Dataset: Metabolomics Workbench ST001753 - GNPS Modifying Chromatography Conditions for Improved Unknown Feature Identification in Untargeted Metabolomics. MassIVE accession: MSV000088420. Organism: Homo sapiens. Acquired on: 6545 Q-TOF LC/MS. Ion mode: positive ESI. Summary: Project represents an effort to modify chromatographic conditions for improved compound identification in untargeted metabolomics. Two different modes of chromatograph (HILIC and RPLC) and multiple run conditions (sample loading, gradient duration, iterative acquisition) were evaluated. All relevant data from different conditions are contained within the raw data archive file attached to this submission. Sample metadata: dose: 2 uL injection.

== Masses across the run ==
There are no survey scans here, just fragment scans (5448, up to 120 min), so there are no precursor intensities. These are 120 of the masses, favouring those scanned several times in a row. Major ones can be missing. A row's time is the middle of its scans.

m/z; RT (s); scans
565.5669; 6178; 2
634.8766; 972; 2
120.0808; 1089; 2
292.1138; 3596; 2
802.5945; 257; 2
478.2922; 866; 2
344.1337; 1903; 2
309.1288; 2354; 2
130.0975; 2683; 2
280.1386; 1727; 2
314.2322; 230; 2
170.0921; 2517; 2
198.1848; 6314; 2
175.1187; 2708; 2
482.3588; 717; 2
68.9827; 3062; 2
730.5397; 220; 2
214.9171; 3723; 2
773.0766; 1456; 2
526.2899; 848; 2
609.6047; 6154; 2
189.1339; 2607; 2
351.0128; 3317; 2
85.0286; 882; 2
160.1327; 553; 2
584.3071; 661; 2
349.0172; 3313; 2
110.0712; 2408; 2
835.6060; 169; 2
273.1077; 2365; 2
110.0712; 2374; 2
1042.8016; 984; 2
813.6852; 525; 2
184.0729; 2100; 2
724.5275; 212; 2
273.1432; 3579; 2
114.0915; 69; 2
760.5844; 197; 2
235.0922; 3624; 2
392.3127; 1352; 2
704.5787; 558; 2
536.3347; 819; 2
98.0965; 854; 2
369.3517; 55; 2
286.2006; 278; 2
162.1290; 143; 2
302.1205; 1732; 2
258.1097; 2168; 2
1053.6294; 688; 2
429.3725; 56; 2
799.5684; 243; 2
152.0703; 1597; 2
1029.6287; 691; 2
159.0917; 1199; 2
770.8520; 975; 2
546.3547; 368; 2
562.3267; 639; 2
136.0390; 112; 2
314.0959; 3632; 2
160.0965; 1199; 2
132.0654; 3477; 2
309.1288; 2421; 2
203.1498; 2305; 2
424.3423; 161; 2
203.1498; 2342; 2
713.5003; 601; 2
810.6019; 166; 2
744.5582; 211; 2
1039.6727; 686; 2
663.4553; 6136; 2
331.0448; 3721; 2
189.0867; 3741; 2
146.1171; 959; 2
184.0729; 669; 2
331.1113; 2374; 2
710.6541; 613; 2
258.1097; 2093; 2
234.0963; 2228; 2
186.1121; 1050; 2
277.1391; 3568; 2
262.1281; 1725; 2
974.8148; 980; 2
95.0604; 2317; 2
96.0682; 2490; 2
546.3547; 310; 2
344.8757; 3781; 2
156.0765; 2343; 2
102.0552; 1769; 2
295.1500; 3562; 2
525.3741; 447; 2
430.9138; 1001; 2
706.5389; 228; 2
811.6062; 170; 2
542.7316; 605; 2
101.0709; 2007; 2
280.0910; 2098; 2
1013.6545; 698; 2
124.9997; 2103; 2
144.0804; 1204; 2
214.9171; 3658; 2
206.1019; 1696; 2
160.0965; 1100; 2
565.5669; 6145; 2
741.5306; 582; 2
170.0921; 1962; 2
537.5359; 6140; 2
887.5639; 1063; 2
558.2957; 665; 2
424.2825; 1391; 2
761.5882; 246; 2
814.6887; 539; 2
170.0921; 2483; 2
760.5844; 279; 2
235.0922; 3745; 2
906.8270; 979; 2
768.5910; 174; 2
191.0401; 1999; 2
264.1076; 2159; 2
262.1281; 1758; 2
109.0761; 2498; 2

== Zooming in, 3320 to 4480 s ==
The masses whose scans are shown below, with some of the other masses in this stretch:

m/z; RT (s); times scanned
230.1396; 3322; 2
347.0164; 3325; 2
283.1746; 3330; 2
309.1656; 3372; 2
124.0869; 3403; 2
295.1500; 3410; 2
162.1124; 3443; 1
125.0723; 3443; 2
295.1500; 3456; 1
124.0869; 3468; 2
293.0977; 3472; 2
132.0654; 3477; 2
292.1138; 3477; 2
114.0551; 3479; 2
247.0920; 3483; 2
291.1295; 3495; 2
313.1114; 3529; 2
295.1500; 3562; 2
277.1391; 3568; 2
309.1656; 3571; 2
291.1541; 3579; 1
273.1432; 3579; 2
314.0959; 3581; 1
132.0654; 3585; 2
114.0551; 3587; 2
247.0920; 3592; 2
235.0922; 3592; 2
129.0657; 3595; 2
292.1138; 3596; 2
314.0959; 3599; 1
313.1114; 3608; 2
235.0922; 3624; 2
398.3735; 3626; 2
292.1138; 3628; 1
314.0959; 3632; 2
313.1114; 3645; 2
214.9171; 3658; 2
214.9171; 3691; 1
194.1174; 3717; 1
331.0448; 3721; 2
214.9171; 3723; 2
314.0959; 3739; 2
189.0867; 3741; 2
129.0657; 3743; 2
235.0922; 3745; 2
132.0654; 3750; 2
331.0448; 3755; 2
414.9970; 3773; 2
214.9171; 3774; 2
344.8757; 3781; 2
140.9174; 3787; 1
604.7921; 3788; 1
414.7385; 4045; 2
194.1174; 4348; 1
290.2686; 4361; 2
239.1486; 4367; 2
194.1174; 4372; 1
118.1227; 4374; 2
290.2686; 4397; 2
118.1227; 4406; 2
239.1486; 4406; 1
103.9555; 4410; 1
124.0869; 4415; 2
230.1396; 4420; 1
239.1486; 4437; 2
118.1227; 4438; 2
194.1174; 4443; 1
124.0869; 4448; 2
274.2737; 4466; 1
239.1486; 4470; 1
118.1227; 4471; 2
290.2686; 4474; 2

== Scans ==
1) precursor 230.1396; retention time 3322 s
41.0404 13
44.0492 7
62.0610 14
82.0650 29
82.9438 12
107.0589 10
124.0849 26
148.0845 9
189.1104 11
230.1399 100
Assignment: Ion formula C12H16N5+; adduct and structure open. A better scan would help confirm this.

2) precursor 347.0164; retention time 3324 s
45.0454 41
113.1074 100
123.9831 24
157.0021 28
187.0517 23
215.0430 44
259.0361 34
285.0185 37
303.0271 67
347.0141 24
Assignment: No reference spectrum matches. No confident formula. Precursor loses CO2 to 303.0271. Fragments with one fitting formula: 113.1074 C6H13N2+.

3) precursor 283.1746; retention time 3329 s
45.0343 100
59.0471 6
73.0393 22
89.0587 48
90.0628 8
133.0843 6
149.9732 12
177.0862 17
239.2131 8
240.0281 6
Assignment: C12H27O7+; most likely C12H26O7 as [M+H]+. No structure assigned. A better scan would help confirm this. Confidence 0.78.
Candidates for C12H26O7 [M+H]+, with the chance of each: Hexaethylene glycol, OCCOCCOCCOCCOCCOCCO 0.15 | none of these 0.85
Fragment ions: 45.0343 = C2H5O+ | 89.0587 = C4H9O2+

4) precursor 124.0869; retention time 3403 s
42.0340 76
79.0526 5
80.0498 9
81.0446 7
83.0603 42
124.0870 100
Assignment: Ion formula C6H10N3+; adduct and structure open. Confidence 1.00.
Fragment ions: 42.0340 = C2H4N+ loss of C4H6N2 | 80.0498 = C5H6N+ loss of CH4N2 | 81.0446 = C4H5N2+ loss of C2H5N | 83.0603 = C4H7N2+ loss of C2H3N | 124.0870 = precursor

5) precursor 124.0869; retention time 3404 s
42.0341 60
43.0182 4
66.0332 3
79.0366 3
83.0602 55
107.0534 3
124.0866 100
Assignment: Ion formula C6H10N3+; adduct and structure open. Confidence 1.00.
Fragment ions: 42.0341 = C2H4N+ loss of C4H6N2 | 66.0332 = C4H4N+ loss of C2H6N2 | 83.0602 = C4H7N2+ loss of C2H3N | 124.0866 = precursor

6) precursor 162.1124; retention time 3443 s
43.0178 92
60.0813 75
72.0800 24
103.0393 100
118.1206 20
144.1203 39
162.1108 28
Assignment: Ion formula C7H16NO3+; adduct and structure open. Confidence 1.00.
Fragment ions: 43.0178 = C2H3O+ | 60.0813 = C3H10N+ | 72.0800 = C4H10N+ loss of C3H6O3 | 103.0393 = C4H7O3+ loss of C3H9N | 162.1108 = precursor

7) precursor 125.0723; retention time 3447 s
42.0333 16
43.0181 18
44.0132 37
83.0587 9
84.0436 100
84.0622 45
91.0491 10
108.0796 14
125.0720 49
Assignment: Ion formula C6H9N2O+; adduct and structure open. Confidence 0.91.
Fragment ions: 42.0333 = C2H4N+ loss of C4H5NO | 43.0181 = C2H3O+ loss of C4H6N2 | 44.0132 = CH2NO+ loss of C5H7N | 84.0436 = C4H6NO+ loss of C2H3N | 125.0720 = precursor

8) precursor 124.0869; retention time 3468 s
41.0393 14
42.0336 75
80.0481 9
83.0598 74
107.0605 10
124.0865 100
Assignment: Ion formula C6H10N3+; adduct and structure open. Confidence 1.00.
Fragment ions: 41.0393 = C3H5+ loss of C3H5N3 | 42.0336 = C2H4N+ loss of C4H6N2 | 83.0598 = C4H7N2+ loss of C2H3N | 107.0605 = C6H7N2+ loss of NH3 | 124.0865 = precursor

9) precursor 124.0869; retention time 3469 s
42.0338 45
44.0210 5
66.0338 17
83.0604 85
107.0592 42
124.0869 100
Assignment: Ion formula C6H10N3+; adduct and structure open. Confidence 1.00.
Fragment ions: 42.0338 = C2H4N+ loss of C4H6N2 | 66.0338 = C4H4N+ loss of C2H6N2 | 83.0604 = C4H7N2+ loss of C2H3N | 107.0592 = C6H7N2+ loss of NH3 | 124.0869 = precursor

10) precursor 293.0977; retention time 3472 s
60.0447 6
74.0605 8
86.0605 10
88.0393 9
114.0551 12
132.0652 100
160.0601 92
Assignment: [M+H]+, C10H16N2O8, O=C(O)CN(CCN(CC(=O)O)CC(=O)O)CC(=O)O, EDTA [level 2]. Belongs to Organic acids and derivatives / Carboxylic acids and derivatives.
Fragment ions: 60.0447 = C2H6NO+ | 74.0605 = C3H8NO+ | 86.0605 = C4H8NO+ | 88.0393 = C3H6NO2+ | 114.0551 = C5H8NO2+ | 132.0652 = C5H10NO3+ | 160.0601 = C6H10NO4+

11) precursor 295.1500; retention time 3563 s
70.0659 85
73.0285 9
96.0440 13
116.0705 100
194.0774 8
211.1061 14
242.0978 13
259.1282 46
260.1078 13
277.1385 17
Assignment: C11H23N2O7+; most likely C11H22N2O7 as [M+H]+. No structure assigned. Confidence 0.96. Likely class: Carboxylic acids and derivatives.
Candidates for C11H22N2O7 [M+H]+, with the chance of each: NCCCC(NCC(=O)C(O)C(O)C(O)CO)C(=O)O 0.15 | NC(CCCNCC(=O)C(O)C(O)C(O)CO)C(=O)O (in silico) 0.12 | NC(CCCNCC1(O)OCC(O)C(O)C1O)C(=O)O 0.04 | none of these 0.69
Fragment ions: 70.0659 = C4H8N+ | 73.0285 = C3H5O2+ | 96.0440 = C5H6NO+ | 116.0705 = C5H10NO2+ | 211.1061 = C10H15N2O3+ | 259.1282 = C11H19N2O5+ loss of 2 H2O | 277.1385 = C11H21N2O6+ loss of H2O

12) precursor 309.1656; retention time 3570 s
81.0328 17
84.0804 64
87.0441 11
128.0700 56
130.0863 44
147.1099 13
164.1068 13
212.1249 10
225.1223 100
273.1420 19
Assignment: C12H24N2O7, [M+H]+: fructosyl-lysine or an isomer (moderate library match). NC(CCCCNCC(=O)C(O)C(O)C(O)CO)C(=O)O. Class: Organic acids and derivatives > Carboxylic acids and derivatives.
Fragment ions: 81.0328 = C5H5O+ | 84.0804 = C5H10N+ | 128.0700 = C6H10NO2+ | 130.0863 = C6H12NO2+ | 164.1068 = C10H14NO+ | 225.1223 = C11H17N2O3+

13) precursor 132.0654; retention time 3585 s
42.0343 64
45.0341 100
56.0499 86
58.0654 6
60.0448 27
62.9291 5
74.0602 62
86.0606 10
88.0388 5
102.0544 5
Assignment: Ion formula C5H10NO3+; adduct and structure open. Confidence 0.95.
Fragment ions: 42.0343 = C2H4N+ loss of C3H6O3 | 45.0341 = C2H5O+ loss of C3H5NO2 | 56.0499 = C3H6N+ loss of C2H4O3 | 58.0654 = C3H8N+ loss of C2H2O3 | 60.0448 = C2H6NO+ loss of C3H4O2 | 74.0602 = C3H8NO+ loss of C2H2O2 | 86.0606 = C4H8NO+ loss of CH2O2 | 88.0388 = C3H6NO2+ loss of C2H4O | 102.0544 = C4H8NO2+ loss of CH2O

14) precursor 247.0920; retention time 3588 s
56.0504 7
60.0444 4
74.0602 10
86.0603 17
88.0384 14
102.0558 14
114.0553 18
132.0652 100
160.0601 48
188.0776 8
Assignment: Ion formula C9H15N2O6+; adduct and structure open. Confidence 1.00. Likely class: Carboxylic acids and derivatives.
Candidates, with the chance of each: O=C(O)CN(CO)CCN(CC(=O)O)CC(=O)O as [M+H-H2O]+ 0.17 | C=[N+](CCN(CC(=O)O)CC(=O)O)CC(=O)O as [M]+ 0.06 | none of these 0.77
Fragment ions: 60.0444 = C2H6NO+ | 74.0602 = C3H8NO+ | 86.0603 = C4H8NO+ | 88.0384 = C3H6NO2+ | 114.0553 = C5H8NO2+ | 132.0652 = C5H10NO3+ | 160.0601 = C6H10NO4+ loss of C3H5NO2

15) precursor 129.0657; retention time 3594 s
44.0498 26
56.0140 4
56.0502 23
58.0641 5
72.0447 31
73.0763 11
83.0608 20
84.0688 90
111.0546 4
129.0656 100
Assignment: C5H9N2O2+; most likely C5H8N2O2 as [M+H]+. No structure assigned. Confidence 0.96. Likely class: Carboxylic acids and derivatives.
Candidates for C5H8N2O2 [M+H]+, with the chance of each: 2-(4,5-dihydroimidazol-1-yl)acetic acid, O=C(O)CN1C=NCC1 (in silico) 0.13 | 1,2,3,6-tetrahydropyrazine-5-carboxylic acid, O=C(O)C1=NCCNC1 0.05 | 3-methyl-4,5-dihydroimidazole-4-carboxylic acid, CN1C=NCC1C(=O)O 0.04 | 1-methyl-4,5-dihydroimidazole-4-carboxylic acid, CN1C=NC(C(=O)O)C1 0.04 | none of these 0.74
Fragment ions: 44.0498 = C2H6N+ loss of C3H3NO2 | 56.0140 = C2H2NO+ loss of C3H7NO | 56.0502 = C3H6N+ loss of C2H3NO2 | 58.0641 = C3H8N+ loss of C2HNO2 | 72.0447 = C3H6NO+ loss of C2H3NO | 73.0763 = C3H9N2+ loss of C2O2 | 83.0608 = C4H7N2+ loss of CH2O2 | 111.0546 = C5H7N2O+ loss of H2O | 129.0656 = precursor

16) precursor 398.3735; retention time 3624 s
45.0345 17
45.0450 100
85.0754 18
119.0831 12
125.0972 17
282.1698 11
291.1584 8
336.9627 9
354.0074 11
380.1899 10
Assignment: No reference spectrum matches. Tentative formulas, best first: C23H48N3O2+, score 0.09. Fragments with one fitting formula: 85.0754 C4H9N2+.

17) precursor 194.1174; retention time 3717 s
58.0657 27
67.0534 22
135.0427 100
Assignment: C11H16NO2+; most likely C11H15NO2 as [M+H]+. No structure assigned. Confidence 0.90.
Candidates for C11H15NO2 [M+H]+, with the chance of each: 1,3-Benzodioxolylbutanamine, CCC(N)Cc1ccc2c(c1)OCO2 0.24 | none of these 0.76
Fragment ions: 58.0657 = C3H8N+ | 67.0534 = C5H7+ | 135.0427 = C8H7O2+ loss of C3H9N

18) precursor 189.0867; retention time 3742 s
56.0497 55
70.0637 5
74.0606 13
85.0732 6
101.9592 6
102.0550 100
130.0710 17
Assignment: Ion formula C7H13N2O4+; adduct and structure open. Confidence 1.00. Likely class: Carboxylic acids and derivatives. Possibly formed in the source.
Fragment ions: 56.0497 = C3H6N+ | 74.0606 = C3H8NO+ | 102.0550 = C4H8NO2+ loss of C3H5NO2

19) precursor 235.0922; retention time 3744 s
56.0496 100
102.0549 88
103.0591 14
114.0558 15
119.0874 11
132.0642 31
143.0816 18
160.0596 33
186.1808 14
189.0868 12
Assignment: C8H15N2O6+; most likely C8H14N2O6 as [M+H]+. No structure assigned. Confidence 0.95. Likely class: Carboxylic acids and derivatives.
Candidates for C8H14N2O6 [M+H]+, with the chance of each: Ethylenediaminetriacetic acid, O=C(O)CNCCN(CC(=O)O)CC(=O)O 0.53 | none of these 0.47
Fragment ions: 56.0496 = C3H6N+ | 102.0549 = C4H8NO2+ | 143.0816 = C6H11N2O2+ loss of C2H4O4 | 160.0596 = C6H10NO4+ loss of C2H5NO2 | 189.0868 = C7H13N2O4+ loss of CH2O2

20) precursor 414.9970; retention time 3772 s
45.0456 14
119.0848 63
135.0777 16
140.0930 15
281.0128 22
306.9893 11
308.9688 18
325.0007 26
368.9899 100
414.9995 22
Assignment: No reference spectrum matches. No confident formula. Precursor loses CH2O2 to 368.9899. Fragments with one fitting formula: 119.0848 C9H11+.

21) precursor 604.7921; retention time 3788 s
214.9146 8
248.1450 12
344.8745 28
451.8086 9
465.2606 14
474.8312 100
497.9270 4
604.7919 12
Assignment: Reads as inorganic or metal-containing ion. Confidence 0.80.

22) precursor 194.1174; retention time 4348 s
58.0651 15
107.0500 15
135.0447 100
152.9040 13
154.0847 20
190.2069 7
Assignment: Tentative composition C11H16NO2+. This spectrum alone may not be enough to confirm it. Confidence 0.66.
Fragment ions: 58.0651 = C3H8N+ | 135.0447 = C8H7O2+ loss of C3H9N

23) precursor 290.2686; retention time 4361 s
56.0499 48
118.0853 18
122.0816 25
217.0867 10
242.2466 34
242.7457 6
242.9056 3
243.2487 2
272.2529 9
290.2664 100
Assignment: C16H36NO3+; most likely C16H35NO3 as [M+H]+. No structure assigned. Confidence 0.73. Likely class: Organonitrogen compounds.
Candidates for C16H35NO3 [M+H]+, with the chance of each: N,N-bis(2-hydroxyethyl)dodecan-1-amine oxide, CCCCCCCCCCCC[N+]([O-])(CCO)CCO 0.37 | none of these 0.63
Fragment ions: 56.0499 = C3H6N+ | 118.0853 = C5H12NO2+ | 122.0816 = C4H12NO3+ | 242.2466 = C15H32NO+ loss of CH4O2 | 290.2664 = precursor

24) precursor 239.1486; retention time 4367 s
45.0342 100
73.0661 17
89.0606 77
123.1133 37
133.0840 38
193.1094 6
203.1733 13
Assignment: Ion formula C10H23O6+; adduct and structure open. A better scan would help confirm this.

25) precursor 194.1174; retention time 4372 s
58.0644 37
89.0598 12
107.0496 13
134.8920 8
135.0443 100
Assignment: [M]+ of C11H16NO2; best candidate, uncertain: (4-carboxyphenyl)methyl-trimethylazanium, C[N+](C)(C)Cc1ccc(C(=O)O)cc1. Confidence 0.57.
Candidates for C11H16NO2 [M]+, with the chance of each: (4-carboxyphenyl)methyl-trimethylazanium, C[N+](C)(C)Cc1ccc(C(=O)O)cc1 0.57 | (3-carboxyphenyl)methyl-trimethylazanium, C[N+](C)(C)Cc1cccc(C(=O)O)c1 0.06 | none of these 0.37
Fragment ions: 58.0644 = C3H8N+ | 107.0496 = C7H7O+ loss of C4H9NO | 135.0443 = C8H7O2+ loss of C3H9N

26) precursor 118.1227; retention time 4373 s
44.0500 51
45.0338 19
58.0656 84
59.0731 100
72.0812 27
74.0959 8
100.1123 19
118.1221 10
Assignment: [M+H]+ of C6H15NO, probably N,N-Diethylethanolamine, CCN(CC)CCO. Confidence 0.80. Likely class: Organonitrogen compounds.
Candidates for C6H15NO [M+H]+, with the chance of each: N,N-Diethylethanolamine, CCN(CC)CCO 0.80 | none of these 0.20
Fragment ions: 44.0500 = C2H6N+ loss of C4H10O | 45.0338 = C2H5O+ loss of C4H11N | 58.0656 = C3H8N+ loss of C3H8O | 72.0812 = C4H10N+ loss of C2H6O | 74.0959 = C4H12N+ loss of C2H4O | 100.1123 = C6H14N+ loss of H2O | 118.1221 = precursor

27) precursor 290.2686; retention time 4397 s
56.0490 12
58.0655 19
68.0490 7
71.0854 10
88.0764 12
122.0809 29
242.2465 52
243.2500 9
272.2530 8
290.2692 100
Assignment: Tentatively N,N-bis(2-hydroxyethyl)dodecan-1-amine oxide, CCCCCCCCCCCC[N+]([O-])(CCO)CCO or a related isomer (C16H35NO3, [M+H]+). Confidence 0.51. Likely class: Organonitrogen compounds.
Candidates for C16H35NO3 [M+H]+, with the chance of each: N,N-bis(2-hydroxyethyl)dodecan-1-amine oxide, CCCCCCCCCCCC[N+]([O-])(CCO)CCO 0.30 | none of these 0.70
Fragment ions: 56.0490 = C3H6N+ | 58.0655 = C3H8N+ | 68.0490 = C4H6N+ | 71.0854 = C5H11+ | 88.0764 = C4H10NO+ | 122.0809 = C4H12NO3+ | 242.2465 = C15H32NO+ loss of CH4O2 | 290.2692 = precursor

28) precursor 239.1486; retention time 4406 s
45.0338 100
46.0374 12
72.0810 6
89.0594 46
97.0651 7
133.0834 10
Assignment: Likely pentaethylene glycol, OCCOCCOCCOCCOCCO or a close isomer (C10H22O6, [M+H]+). Confidence 0.79. Likely class: Organooxygen compounds.
Candidates for C10H22O6 [M+H]+, with the chance of each: pentaethylene glycol, OCCOCCOCCOCCOCCO 0.33 | none of these 0.67
Fragment ions: 45.0338 = C2H5O+ | 89.0594 = C4H9O2+ | 97.0651 = C6H9O+

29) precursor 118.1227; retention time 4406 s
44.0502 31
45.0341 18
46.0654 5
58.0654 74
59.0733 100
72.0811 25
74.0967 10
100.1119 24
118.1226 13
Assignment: [M+H]+ of C6H15NO, probably N,N-Diethylethanolamine, CCN(CC)CCO. Confidence 0.80. Likely class: Organonitrogen compounds.
Candidates for C6H15NO [M+H]+, with the chance of each: N,N-Diethylethanolamine, CCN(CC)CCO 0.80 | none of these 0.20
Fragment ions: 44.0502 = C2H6N+ loss of C4H10O | 45.0341 = C2H5O+ loss of C4H11N | 46.0654 = C2H8N+ loss of C4H8O | 58.0654 = C3H8N+ loss of C3H8O | 72.0811 = C4H10N+ loss of C2H6O | 74.0967 = C4H12N+ loss of C2H4O | 100.1119 = C6H14N+ loss of H2O | 118.1226 = precursor

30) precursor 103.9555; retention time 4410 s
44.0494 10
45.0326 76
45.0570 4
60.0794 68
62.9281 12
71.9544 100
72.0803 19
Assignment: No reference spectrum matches. No confident formula.

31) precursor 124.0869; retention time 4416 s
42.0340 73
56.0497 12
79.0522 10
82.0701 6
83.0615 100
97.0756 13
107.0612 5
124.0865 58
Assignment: Ion formula C6H10N3+; adduct and structure open. A better scan would help confirm this.

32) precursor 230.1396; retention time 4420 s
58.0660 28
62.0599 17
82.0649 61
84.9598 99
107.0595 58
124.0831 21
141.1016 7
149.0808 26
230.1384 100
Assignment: Tentative composition C12H16N5+. Confidence 0.78.
Fragment ions: 58.0660 = C3H8N+ | 82.0649 = C5H8N+ | 107.0595 = C6H7N2+ | 149.0808 = C7H9N4+ loss of C5H7N | 230.1384 = precursor

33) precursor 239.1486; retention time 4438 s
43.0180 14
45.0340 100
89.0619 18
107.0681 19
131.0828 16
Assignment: [M+H]+ of C10H22O6; best candidate, uncertain: pentaethylene glycol, OCCOCCOCCOCCOCCO. A better scan would help confirm this. Confidence 0.61.
Candidates for C10H22O6 [M+H]+, with the chance of each: pentaethylene glycol, OCCOCCOCCOCCOCCO 0.61 | none of these 0.39
Fragment ions: 43.0180 = C2H3O+ | 45.0340 = C2H5O+

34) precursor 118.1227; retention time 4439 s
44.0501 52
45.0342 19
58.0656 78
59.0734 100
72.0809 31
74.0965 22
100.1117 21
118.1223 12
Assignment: [M+H]+ of C6H15NO, probably N,N-Diethylethanolamine, CCN(CC)CCO. Confidence 0.80. Likely class: Organonitrogen compounds.
Candidates for C6H15NO [M+H]+, with the chance of each: N,N-Diethylethanolamine, CCN(CC)CCO 0.80 | none of these 0.20
Fragment ions: 44.0501 = C2H6N+ loss of C4H10O | 45.0342 = C2H5O+ loss of C4H11N | 58.0656 = C3H8N+ loss of C3H8O | 72.0809 = C4H10N+ loss of C2H6O | 74.0965 = C4H12N+ loss of C2H4O | 100.1117 = C6H14N+ loss of H2O | 118.1223 = precursor

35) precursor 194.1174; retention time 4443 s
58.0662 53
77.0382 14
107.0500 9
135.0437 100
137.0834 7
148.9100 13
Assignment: Ion formula C11H16NO2+; adduct and structure open. A better scan would help confirm this. Confidence 0.96.
Fragment ions: 77.0382 = C6H5+ | 135.0437 = C8H7O2+ loss of C3H9N

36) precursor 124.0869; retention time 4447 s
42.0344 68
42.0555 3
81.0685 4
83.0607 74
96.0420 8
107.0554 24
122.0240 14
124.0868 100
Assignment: Ion formula C6H10N3+; adduct and structure open. A better scan would help confirm this. Confidence 0.98.
Fragment ions: 42.0344 = C2H4N+ loss of C4H6N2 | 83.0607 = C4H7N2+ loss of C2H3N | 124.0868 = precursor

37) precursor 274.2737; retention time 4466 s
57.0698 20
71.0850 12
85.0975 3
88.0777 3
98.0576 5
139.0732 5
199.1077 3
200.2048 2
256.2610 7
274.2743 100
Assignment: Ion formula C16H36NO2+; adduct and structure open. Confidence 0.99.
Fragment ions: 57.0698 = C4H9+ | 71.0850 = C5H11+ | 274.2743 = precursor

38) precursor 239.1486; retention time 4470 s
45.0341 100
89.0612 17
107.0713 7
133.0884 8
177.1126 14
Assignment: Likely pentaethylene glycol, OCCOCCOCCOCCOCCO or a close isomer (C10H22O6, [M+H]+). Confidence 0.79. Likely class: Organooxygen compounds.
Candidates for C10H22O6 [M+H]+, with the chance of each: pentaethylene glycol, OCCOCCOCCOCCOCCO 0.32 | none of these 0.68
Fragment ions: 45.0341 = C2H5O+ | 177.1126 = C8H17O4+ loss of C2H6O2

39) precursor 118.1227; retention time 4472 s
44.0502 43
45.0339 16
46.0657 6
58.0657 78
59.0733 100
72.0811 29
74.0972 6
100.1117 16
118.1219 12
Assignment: [M+H]+ of C6H15NO, probably N,N-Diethylethanolamine, CCN(CC)CCO. Confidence 0.80. Likely class: Organonitrogen compounds.
Candidates for C6H15NO [M+H]+, with the chance of each: N,N-Diethylethanolamine, CCN(CC)CCO 0.80 | none of these 0.20
Fragment ions: 44.0502 = C2H6N+ loss of C4H10O | 45.0339 = C2H5O+ loss of C4H11N | 46.0657 = C2H8N+ loss of C4H8O | 58.0657 = C3H8N+ loss of C3H8O | 72.0811 = C4H10N+ loss of C2H6O | 74.0972 = C4H12N+ loss of C2H4O | 100.1117 = C6H14N+ loss of H2O | 118.1219 = precursor

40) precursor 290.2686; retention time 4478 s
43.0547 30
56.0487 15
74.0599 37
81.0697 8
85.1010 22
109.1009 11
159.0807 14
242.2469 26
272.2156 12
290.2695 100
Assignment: Tentative composition C16H36NO3+. Confidence 0.70.
Candidates for C16H32O3 [M+NH4]+, with the chance of each: 16-hydroxypalmitic acid, O=C(O)CCCCCCCCCCCCCCCO 0.23 | hydroxyhexadecanoate, CCCCCCCCCCCCCCC(O)C(=O)O 0.05 | none of these 0.72
Fragment ions: 43.0547 = C3H7+ | 56.0487 = C3H6N+ | 74.0599 = C3H8NO+ | 81.0697 = C6H9+ | 85.1010 = C6H13+ | 109.1009 = C8H13+ | 242.2469 = C15H32NO+ loss of CH4O2 | 290.2695 = precursor

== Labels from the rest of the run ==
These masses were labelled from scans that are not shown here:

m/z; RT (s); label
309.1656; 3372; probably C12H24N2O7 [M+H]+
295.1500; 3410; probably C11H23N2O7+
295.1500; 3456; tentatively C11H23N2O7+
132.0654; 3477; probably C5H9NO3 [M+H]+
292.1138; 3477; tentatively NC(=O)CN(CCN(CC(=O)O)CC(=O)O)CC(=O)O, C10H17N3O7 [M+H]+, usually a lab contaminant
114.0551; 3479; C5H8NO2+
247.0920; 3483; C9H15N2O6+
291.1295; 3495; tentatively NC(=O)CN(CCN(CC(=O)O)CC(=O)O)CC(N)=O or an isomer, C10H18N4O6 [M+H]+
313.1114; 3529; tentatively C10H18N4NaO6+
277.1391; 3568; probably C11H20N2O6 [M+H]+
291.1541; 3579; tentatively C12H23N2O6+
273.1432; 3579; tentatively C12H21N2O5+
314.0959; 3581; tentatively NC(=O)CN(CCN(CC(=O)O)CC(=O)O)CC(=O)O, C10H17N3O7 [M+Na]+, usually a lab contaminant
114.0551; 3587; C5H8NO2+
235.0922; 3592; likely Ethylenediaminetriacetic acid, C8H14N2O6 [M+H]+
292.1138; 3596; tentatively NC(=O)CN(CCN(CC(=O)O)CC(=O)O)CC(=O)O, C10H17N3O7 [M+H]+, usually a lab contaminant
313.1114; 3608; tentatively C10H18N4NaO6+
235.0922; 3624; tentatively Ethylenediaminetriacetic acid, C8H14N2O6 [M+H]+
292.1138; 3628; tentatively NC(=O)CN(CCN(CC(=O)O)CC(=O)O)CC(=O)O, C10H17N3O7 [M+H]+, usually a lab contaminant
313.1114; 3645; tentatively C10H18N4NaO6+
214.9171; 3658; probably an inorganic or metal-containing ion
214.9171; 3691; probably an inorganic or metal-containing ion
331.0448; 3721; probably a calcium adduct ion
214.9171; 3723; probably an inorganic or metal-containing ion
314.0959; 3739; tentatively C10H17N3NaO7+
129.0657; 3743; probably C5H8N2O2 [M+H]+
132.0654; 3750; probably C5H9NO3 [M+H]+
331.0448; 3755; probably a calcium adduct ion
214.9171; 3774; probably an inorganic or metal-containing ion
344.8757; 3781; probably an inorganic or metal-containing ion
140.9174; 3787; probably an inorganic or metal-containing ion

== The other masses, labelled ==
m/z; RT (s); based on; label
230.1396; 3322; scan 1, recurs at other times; probably C12H16N5+ (perhaps background, or a peak's tail)
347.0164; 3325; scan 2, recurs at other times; unassigned (perhaps background, or a peak's tail)
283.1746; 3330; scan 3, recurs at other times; probably C12H26O7 [M+H]+ (perhaps background, or a peak's tail)
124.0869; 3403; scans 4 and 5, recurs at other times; C6H10N3+ (perhaps background, or a peak's tail)
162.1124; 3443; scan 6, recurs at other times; C7H16NO3+ (perhaps background, or a peak's tail)
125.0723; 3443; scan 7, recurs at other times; C6H9N2O+ (perhaps background, or a peak's tail)
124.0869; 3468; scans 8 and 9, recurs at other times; C6H10N3+ (perhaps background, or a peak's tail)
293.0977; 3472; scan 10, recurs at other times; putatively EDTA, C10H16N2O8 [M+H]+, usually a lab contaminant (perhaps background, or a peak's tail)
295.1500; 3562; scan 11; probably C11H22N2O7 [M+H]+
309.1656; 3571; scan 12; tentatively fructosyl-lysine or an isomer, C12H24N2O7 [M+H]+
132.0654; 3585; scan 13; C5H10NO3+
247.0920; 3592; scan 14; C9H15N2O6+
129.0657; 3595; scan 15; probably C5H8N2O2 [M+H]+
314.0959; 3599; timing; probably [M+Na]+ of the molecule that gives 292.1138 (tentatively NC(=O)CN(CCN(CC(=O)O)CC(=O)O)CC(=O)O), usually a lab contaminant
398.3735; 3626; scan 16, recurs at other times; unassigned (perhaps background, or a peak's tail)
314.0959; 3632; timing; probably [M+Na]+ of the molecule that gives 292.1138 (tentatively NC(=O)CN(CCN(CC(=O)O)CC(=O)O)CC(=O)O), usually a lab contaminant
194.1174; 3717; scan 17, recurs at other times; probably C11H15NO2 [M+H]+ (perhaps background, or a peak's tail)
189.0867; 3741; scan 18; C7H13N2O4+
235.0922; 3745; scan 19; probably C8H14N2O6 [M+H]+
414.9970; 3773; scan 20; unassigned
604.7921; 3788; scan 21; probably an inorganic or metal-containing ion
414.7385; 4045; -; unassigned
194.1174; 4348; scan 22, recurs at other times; tentatively C11H16NO2+ (perhaps background, or a peak's tail)
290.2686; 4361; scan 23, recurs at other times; probably C16H35NO3 [M+H]+ (perhaps background, or a peak's tail)
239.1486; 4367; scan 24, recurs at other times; probably C10H23O6+ (perhaps background, or a peak's tail)
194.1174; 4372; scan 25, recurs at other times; tentatively (4-carboxyphenyl)methyl-trimethylazanium, C11H16NO2 [M]+, usually a lab contaminant (perhaps background, or a peak's tail)
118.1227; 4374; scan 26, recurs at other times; likely N,N-Diethylethanolamine, C6H15NO [M+H]+, usually a lab contaminant (perhaps background, or a peak's tail)
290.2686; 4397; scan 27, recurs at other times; tentatively N,N-bis(2-hydroxyethyl)dodecan-1-amine oxide or an isomer, C16H35NO3 [M+H]+, usually a lab contaminant (perhaps background, or a peak's tail)
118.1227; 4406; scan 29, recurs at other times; likely N,N-Diethylethanolamine, C6H15NO [M+H]+, usually a lab contaminant (perhaps background, or a peak's tail)
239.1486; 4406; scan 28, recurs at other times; likely pentaethylene glycol or an isomer, C10H22O6 [M+H]+, usually a lab contaminant (perhaps background, or a peak's tail)
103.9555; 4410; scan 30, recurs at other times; unassigned (perhaps background, or a peak's tail)
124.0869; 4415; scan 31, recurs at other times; probably C6H10N3+ (perhaps background, or a peak's tail)
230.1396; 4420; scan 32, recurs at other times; tentatively C12H16N5+ (perhaps background, or a peak's tail)
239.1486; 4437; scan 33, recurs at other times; tentatively pentaethylene glycol, C10H22O6 [M+H]+, usually a lab contaminant (perhaps background, or a peak's tail)
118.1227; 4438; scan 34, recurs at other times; likely N,N-Diethylethanolamine, C6H15NO [M+H]+, usually a lab contaminant (perhaps background, or a peak's tail)
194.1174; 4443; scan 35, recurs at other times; probably C11H16NO2+ (perhaps background, or a peak's tail)
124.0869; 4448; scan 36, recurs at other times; probably C6H10N3+ (perhaps background, or a peak's tail)
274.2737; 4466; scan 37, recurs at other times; C16H36NO2+ (perhaps background, or a peak's tail)
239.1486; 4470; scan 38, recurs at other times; likely pentaethylene glycol or an isomer, C10H22O6 [M+H]+, usually a lab contaminant (perhaps background, or a peak's tail)
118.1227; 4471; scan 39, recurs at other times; likely N,N-Diethylethanolamine, C6H15NO [M+H]+, usually a lab contaminant (perhaps background, or a peak's tail)
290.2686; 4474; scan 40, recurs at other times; tentatively C16H36NO3+ (perhaps background, or a peak's tail)

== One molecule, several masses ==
- At 3596 s, 2 masses probably come from one molecule, tentatively NC(=O)CN(CCN(CC(=O)O)CC(=O)O)CC(=O)O (C10H17N3O7), usually a lab contaminant: 292.1138 [M+H]+ and 314.0959 [M+Na]+.
- At 3628 s, 2 masses probably come from one molecule, tentatively NC(=O)CN(CCN(CC(=O)O)CC(=O)O)CC(=O)O (C10H17N3O7), usually a lab contaminant: 292.1138 [M+H]+ and 314.0959 [M+Na]+.